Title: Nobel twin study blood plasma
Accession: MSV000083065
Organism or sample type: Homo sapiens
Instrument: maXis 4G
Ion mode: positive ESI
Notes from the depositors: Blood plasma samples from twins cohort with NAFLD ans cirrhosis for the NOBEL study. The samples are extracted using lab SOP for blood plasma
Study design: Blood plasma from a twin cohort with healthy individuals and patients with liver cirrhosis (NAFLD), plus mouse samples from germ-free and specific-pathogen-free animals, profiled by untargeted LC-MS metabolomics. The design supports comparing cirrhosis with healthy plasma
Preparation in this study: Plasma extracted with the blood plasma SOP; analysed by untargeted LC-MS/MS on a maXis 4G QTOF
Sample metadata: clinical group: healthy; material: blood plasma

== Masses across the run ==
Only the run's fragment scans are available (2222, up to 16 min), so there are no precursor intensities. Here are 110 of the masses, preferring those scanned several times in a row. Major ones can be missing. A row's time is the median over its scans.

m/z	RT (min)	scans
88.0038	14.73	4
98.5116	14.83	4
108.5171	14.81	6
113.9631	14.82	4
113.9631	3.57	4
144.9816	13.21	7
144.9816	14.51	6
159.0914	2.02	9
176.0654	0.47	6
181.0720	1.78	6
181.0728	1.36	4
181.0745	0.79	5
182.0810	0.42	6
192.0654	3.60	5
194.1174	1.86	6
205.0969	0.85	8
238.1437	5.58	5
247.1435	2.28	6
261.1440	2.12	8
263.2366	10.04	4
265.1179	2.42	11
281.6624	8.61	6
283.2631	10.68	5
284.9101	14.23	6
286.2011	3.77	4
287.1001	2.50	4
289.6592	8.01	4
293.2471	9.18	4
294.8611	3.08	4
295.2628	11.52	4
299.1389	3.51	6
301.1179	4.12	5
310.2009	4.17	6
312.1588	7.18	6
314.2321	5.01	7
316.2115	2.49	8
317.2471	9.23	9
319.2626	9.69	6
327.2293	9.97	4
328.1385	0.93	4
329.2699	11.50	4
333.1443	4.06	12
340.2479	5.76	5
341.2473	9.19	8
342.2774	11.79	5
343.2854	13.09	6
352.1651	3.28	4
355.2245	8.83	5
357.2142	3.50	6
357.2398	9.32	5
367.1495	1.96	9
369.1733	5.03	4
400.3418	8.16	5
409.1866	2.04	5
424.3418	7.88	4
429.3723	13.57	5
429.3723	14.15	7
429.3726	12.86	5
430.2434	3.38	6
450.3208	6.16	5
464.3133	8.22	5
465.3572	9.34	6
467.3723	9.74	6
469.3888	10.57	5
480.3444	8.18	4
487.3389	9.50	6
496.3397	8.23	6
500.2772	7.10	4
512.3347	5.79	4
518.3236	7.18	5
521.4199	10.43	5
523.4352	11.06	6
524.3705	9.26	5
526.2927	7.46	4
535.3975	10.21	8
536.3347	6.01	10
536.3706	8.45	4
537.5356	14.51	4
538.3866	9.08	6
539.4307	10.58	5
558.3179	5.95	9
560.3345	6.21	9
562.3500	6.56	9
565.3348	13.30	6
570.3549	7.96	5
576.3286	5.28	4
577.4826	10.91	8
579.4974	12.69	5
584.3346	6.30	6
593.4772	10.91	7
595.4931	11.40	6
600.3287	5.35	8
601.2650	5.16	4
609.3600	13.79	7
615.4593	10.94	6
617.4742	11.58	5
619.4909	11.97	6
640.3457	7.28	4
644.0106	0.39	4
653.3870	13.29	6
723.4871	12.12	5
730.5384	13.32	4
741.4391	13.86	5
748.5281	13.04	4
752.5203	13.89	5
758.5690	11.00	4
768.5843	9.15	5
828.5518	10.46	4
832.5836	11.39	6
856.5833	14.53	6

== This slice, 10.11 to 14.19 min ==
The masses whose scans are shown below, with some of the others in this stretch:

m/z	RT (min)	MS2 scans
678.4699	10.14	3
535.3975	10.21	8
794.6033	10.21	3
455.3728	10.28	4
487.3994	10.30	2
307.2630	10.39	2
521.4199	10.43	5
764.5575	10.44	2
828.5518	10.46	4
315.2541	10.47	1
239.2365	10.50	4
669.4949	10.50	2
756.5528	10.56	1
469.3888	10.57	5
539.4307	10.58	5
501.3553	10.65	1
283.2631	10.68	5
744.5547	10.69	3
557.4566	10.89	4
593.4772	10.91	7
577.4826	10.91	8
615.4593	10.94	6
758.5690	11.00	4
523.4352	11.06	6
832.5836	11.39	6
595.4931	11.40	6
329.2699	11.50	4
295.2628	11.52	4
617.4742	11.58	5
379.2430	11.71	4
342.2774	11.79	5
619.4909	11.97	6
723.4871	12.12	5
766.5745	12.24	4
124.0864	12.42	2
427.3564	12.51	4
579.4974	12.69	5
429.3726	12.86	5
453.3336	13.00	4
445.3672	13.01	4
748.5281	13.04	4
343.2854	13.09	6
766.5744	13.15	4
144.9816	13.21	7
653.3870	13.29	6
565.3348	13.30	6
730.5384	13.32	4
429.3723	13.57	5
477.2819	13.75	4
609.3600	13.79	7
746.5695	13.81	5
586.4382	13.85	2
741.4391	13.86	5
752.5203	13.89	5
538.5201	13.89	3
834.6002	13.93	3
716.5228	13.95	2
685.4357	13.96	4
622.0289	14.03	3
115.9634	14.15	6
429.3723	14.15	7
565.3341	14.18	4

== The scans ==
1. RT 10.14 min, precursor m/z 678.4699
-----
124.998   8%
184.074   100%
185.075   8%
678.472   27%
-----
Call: Ion formula C35H69NO9P+; adduct and structure open. Class: Glycerophospholipids.
Annotated peaks:
  678.472 C35H69NO9P+ (precursor)
  184.074 C5H15NO4P+

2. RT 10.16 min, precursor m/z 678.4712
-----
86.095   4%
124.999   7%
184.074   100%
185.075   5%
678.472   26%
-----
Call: Ion formula C35H69NO9P+; adduct and structure open. Class: Glycerophospholipids.
Annotated peaks:
  678.472 C35H69NO9P+ (precursor)
  184.074 C5H15NO4P+
  124.999 C2H6O4P+

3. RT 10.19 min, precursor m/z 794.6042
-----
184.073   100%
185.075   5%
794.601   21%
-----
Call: Level 3: PC O-38:5 | C46H84NO7P | [M+H]+.
Annotated peaks:
  794.601 C46H85NO7P+ (precursor)
  184.073 C5H15NO4P+

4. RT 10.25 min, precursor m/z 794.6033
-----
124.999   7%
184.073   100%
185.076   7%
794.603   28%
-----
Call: Level 3: PC O-38:5 | C46H84NO7P | [M+H]+.
Annotated peaks:
  794.603 C46H85NO7P+ (precursor)
  184.073 C5H15NO4P+
  124.999 C2H6O4P+

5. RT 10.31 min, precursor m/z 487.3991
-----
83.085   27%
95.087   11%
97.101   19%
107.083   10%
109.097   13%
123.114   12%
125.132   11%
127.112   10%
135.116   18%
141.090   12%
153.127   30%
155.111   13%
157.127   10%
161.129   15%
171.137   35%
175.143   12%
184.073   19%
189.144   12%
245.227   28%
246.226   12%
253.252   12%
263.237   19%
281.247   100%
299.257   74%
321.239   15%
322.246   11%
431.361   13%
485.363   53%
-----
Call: Ion C28H55O6+, likely [M+H]+ of C28H54O6; structure open. Class: Fatty Acyls.
Annotated peaks:
  299.257 C18H35O3+
  281.247 C18H33O2+
  263.237 C18H31O+
  253.252 C17H33O+
  245.227 C18H29+
  171.137 C10H19O2+
  153.127 C10H17O+
  141.090 C8H13O2+
  135.116 C10H15+
  127.112 C8H15O+
  125.132 C9H17+
  97.101 C7H13+
  83.085 C6H11+

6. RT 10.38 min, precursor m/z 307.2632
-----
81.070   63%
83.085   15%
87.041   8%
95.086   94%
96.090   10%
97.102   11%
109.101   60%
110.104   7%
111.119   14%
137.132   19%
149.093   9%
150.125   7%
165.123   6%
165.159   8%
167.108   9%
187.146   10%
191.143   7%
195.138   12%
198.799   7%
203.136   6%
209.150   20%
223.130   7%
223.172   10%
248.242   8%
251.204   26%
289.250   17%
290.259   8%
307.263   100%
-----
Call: Ion formula C20H35O2+; adduct and structure open.
Annotated peaks:
  307.263 C20H35O2+ (precursor)
  195.138 C12H19O2+
  191.143 C13H19O+
  137.132 C10H17+
  109.101 C8H13+
  95.086 C7H11+
  83.085 C6H11+
  81.070 C6H9+

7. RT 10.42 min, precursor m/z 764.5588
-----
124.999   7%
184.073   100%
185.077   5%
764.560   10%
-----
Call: Level 3: PC O-36:6 | C44H78NO7P | [M+H]+.
Annotated peaks:
  764.560 C44H79NO7P+ (precursor)
  184.073 C5H15NO4P+
  124.999 C2H6O4P+

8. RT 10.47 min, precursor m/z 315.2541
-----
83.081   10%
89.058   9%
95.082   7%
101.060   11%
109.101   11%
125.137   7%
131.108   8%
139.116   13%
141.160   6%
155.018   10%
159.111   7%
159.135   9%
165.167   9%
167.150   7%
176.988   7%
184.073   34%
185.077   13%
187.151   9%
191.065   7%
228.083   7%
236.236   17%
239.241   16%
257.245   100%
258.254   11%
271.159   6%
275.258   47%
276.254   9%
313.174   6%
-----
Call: Fragments with one fitting formula: 109.101 C8H13+, 101.060 C5H9O2+. No formula scored well. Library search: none.

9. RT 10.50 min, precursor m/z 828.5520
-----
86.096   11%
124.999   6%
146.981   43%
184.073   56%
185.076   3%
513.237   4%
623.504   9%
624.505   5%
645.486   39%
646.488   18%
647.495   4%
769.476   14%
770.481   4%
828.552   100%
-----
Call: Ion formula C46H80NNaO8P+; adduct and structure open. Class: Glycerophospholipids.
Annotated peaks:
  828.552 C46H80NNaO8P+ (precursor)
  769.476 C43H71NaO8P+ (loss of C3H9N)
  513.237 C27H39NaO6P+
  146.981 C2H5NaO4P+
  86.096 C5H12N+

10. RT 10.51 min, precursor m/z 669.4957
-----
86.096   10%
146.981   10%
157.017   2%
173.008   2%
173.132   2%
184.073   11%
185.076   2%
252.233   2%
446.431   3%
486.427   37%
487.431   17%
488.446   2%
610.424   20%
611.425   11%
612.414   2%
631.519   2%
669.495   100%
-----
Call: Ion C35H71N2NaO6P+, likely [M+Na]+ of C35H71N2O6P; structure open.
Annotated peaks:
  669.495 C35H71N2NaO6P+ (precursor)
  488.446 C32H58NO2+
  486.427 C30H57NNaO2+
  446.431 C28H57NNaO+
  173.132 C13H17+
  146.981 C2H5NaO4P+
  86.096 C5H12N+

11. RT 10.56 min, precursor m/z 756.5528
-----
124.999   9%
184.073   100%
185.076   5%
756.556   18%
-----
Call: PC 34:3, C42H78NO8P, [M+H]+; phosphatidylcholine by its class-specific fragments.
Annotated peaks:
  756.556 C42H79NO8P+ (precursor)
  184.073 C5H15NO4P+
  124.999 C2H6O4P+

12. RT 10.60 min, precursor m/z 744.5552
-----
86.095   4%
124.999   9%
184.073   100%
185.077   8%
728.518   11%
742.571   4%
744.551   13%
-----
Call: Ion formula C41H79NO8P+; adduct and structure open. Class: Glycerophospholipids.
Annotated peaks:
  744.551 C41H79NO8P+ (precursor)
  728.518 C40H75NO8P+ (loss of CH4)
  184.073 C5H15NO4P+
  124.999 C2H6O4P+
  86.095 C5H12N+

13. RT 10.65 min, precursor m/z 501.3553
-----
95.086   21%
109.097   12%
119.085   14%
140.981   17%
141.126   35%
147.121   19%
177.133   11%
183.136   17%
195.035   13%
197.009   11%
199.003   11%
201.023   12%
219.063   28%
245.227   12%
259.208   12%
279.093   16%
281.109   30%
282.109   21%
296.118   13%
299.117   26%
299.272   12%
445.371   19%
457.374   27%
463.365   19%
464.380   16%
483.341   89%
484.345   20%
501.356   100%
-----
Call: Fragments with one fitting formula: 119.085 C9H11+. No formula scored well. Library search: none.

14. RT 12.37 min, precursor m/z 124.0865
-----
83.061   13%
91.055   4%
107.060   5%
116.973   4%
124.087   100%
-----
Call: Ion formula C6H10N3+; adduct and structure open.
Annotated peaks:
  124.087 C6H10N3+ (precursor)
  107.060 C6H7N2+ (loss of NH3)
  83.061 C4H7N2+ (loss of C2H3N)

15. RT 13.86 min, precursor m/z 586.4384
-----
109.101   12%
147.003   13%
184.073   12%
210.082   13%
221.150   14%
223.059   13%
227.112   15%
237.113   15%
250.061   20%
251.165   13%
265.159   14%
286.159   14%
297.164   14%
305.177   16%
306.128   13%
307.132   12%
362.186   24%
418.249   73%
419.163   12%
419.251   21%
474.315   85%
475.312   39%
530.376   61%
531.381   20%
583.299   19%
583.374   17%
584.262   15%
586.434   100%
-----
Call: Tentative composition C38H56N3O2+. This scan alone may not settle the call.

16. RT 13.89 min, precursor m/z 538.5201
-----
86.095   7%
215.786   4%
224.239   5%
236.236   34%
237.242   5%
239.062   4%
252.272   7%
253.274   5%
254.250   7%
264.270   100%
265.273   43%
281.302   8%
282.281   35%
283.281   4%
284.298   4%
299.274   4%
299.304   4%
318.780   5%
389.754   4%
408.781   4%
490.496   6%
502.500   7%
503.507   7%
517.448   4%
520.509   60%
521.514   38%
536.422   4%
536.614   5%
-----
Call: Tentative composition C34H68NO3+. This scan alone may not settle the call.

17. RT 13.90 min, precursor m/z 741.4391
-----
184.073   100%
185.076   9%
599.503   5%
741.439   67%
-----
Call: Reads as siloxane background ion. This scan alone may not settle the call.

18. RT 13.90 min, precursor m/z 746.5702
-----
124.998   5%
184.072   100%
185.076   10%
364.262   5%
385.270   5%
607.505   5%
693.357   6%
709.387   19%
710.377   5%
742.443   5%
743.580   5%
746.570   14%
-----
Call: Ion C41H81NO8P+, likely [M+H]+ of C41H80NO8P; structure open. Class: Glycerophospholipids.
Annotated peaks:
  746.570 C41H81NO8P+ (precursor)
  607.505 C34H72O6P+
  385.270 C18H42O6P+
  364.262 C25H34NO+
  184.072 C5H15NO4P+

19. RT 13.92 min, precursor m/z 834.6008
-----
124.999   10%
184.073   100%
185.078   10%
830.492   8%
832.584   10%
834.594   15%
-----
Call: Ion C48H85NO8P+, likely [M+H]+ of C48H84NO8P; structure open. Class: Glycerophospholipids. This scan alone may not settle the call.
Annotated peaks:
  834.594 C48H85NO8P+ (precursor)
  184.073 C5H15NO4P+
  124.999 C2H6O4P+

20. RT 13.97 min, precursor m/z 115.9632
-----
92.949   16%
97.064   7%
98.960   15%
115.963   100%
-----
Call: Reads as inorganic or metal-containing ion. This scan alone may not settle the call.

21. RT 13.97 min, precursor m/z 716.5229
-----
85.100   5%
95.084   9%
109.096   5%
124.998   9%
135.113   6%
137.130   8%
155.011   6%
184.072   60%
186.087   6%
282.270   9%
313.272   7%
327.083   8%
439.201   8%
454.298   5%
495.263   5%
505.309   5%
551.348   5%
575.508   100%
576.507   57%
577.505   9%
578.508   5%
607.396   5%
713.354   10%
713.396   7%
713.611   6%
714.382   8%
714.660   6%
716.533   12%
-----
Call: Ion formula C39H75NO8P+; adduct and structure open.

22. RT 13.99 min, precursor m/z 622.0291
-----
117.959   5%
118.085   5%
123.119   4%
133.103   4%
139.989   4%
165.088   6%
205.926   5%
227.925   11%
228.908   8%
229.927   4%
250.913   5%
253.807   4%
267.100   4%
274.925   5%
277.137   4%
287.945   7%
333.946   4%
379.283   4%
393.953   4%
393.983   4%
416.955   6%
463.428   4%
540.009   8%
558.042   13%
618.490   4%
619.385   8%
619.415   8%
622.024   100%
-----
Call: Fragments with one fitting formula: 118.085 C5H12NO2+. No formula scored well. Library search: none.

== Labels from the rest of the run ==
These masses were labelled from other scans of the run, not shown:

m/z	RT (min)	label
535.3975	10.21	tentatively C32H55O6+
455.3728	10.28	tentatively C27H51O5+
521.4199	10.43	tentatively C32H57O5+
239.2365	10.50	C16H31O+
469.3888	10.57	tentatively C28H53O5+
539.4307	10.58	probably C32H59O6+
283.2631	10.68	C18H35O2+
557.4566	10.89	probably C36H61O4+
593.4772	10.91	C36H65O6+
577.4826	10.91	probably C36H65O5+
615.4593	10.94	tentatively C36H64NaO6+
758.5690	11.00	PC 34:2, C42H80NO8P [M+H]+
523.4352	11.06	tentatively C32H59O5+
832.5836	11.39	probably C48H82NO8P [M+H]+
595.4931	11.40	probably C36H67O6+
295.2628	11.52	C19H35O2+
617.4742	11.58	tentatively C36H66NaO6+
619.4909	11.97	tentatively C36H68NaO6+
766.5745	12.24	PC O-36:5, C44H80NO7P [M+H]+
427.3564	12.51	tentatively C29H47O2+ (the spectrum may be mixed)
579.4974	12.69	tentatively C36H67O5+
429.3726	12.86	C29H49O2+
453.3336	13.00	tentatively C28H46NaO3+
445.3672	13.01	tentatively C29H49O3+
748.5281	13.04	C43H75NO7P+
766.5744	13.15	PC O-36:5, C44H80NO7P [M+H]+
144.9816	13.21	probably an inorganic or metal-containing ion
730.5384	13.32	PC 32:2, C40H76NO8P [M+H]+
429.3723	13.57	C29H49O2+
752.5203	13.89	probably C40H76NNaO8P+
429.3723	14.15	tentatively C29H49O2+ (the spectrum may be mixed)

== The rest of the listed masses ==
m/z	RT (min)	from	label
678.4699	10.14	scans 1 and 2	C35H69NO9P+
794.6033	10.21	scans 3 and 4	PC O-38:5, C46H84NO7P [M+H]+
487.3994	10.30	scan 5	probably C28H54O6 [M+H]+
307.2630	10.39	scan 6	C20H35O2+
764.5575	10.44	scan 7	PC O-36:6, C44H78NO7P [M+H]+
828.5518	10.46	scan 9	C46H80NNaO8P+
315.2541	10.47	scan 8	no label
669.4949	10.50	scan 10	probably C35H71N2O6P [M+Na]+
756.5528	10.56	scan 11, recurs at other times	PC 34:3, C42H78NO8P [M+H]+ (perhaps background, or a peak's tail)
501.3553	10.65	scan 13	no label
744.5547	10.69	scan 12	C41H79NO8P+
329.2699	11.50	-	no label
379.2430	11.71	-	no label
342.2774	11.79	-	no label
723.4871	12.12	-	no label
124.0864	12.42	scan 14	C6H10N3+
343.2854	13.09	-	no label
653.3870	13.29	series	probably a PEG-type polymer or detergent, one of a series with steps of C2H4O
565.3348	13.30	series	probably a PEG-type polymer or detergent, one of a series with steps of C2H4O
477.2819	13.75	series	probably a PEG-type polymer or detergent, one of a series with steps of C2H4O
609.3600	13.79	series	probably a PEG-type polymer or detergent, one of a series with steps of C2H4O
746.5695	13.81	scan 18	probably C41H80NO8P [M+H]+
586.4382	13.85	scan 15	tentatively C38H56N3O2+
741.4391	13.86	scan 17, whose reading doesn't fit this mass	probably a PEG-type polymer or detergent, one of a series with steps of C2H4O
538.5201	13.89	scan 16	tentatively C34H68NO3+
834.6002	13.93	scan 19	probably C48H84NO8P [M+H]+
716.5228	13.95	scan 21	probably C39H75NO8P+
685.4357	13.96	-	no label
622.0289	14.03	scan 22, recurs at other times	no label (perhaps background, or a peak's tail)
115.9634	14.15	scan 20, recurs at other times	probably an inorganic or metal-containing ion (perhaps background, or a peak's tail)
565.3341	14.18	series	probably a PEG-type polymer or detergent, one of a series with steps of C2H4O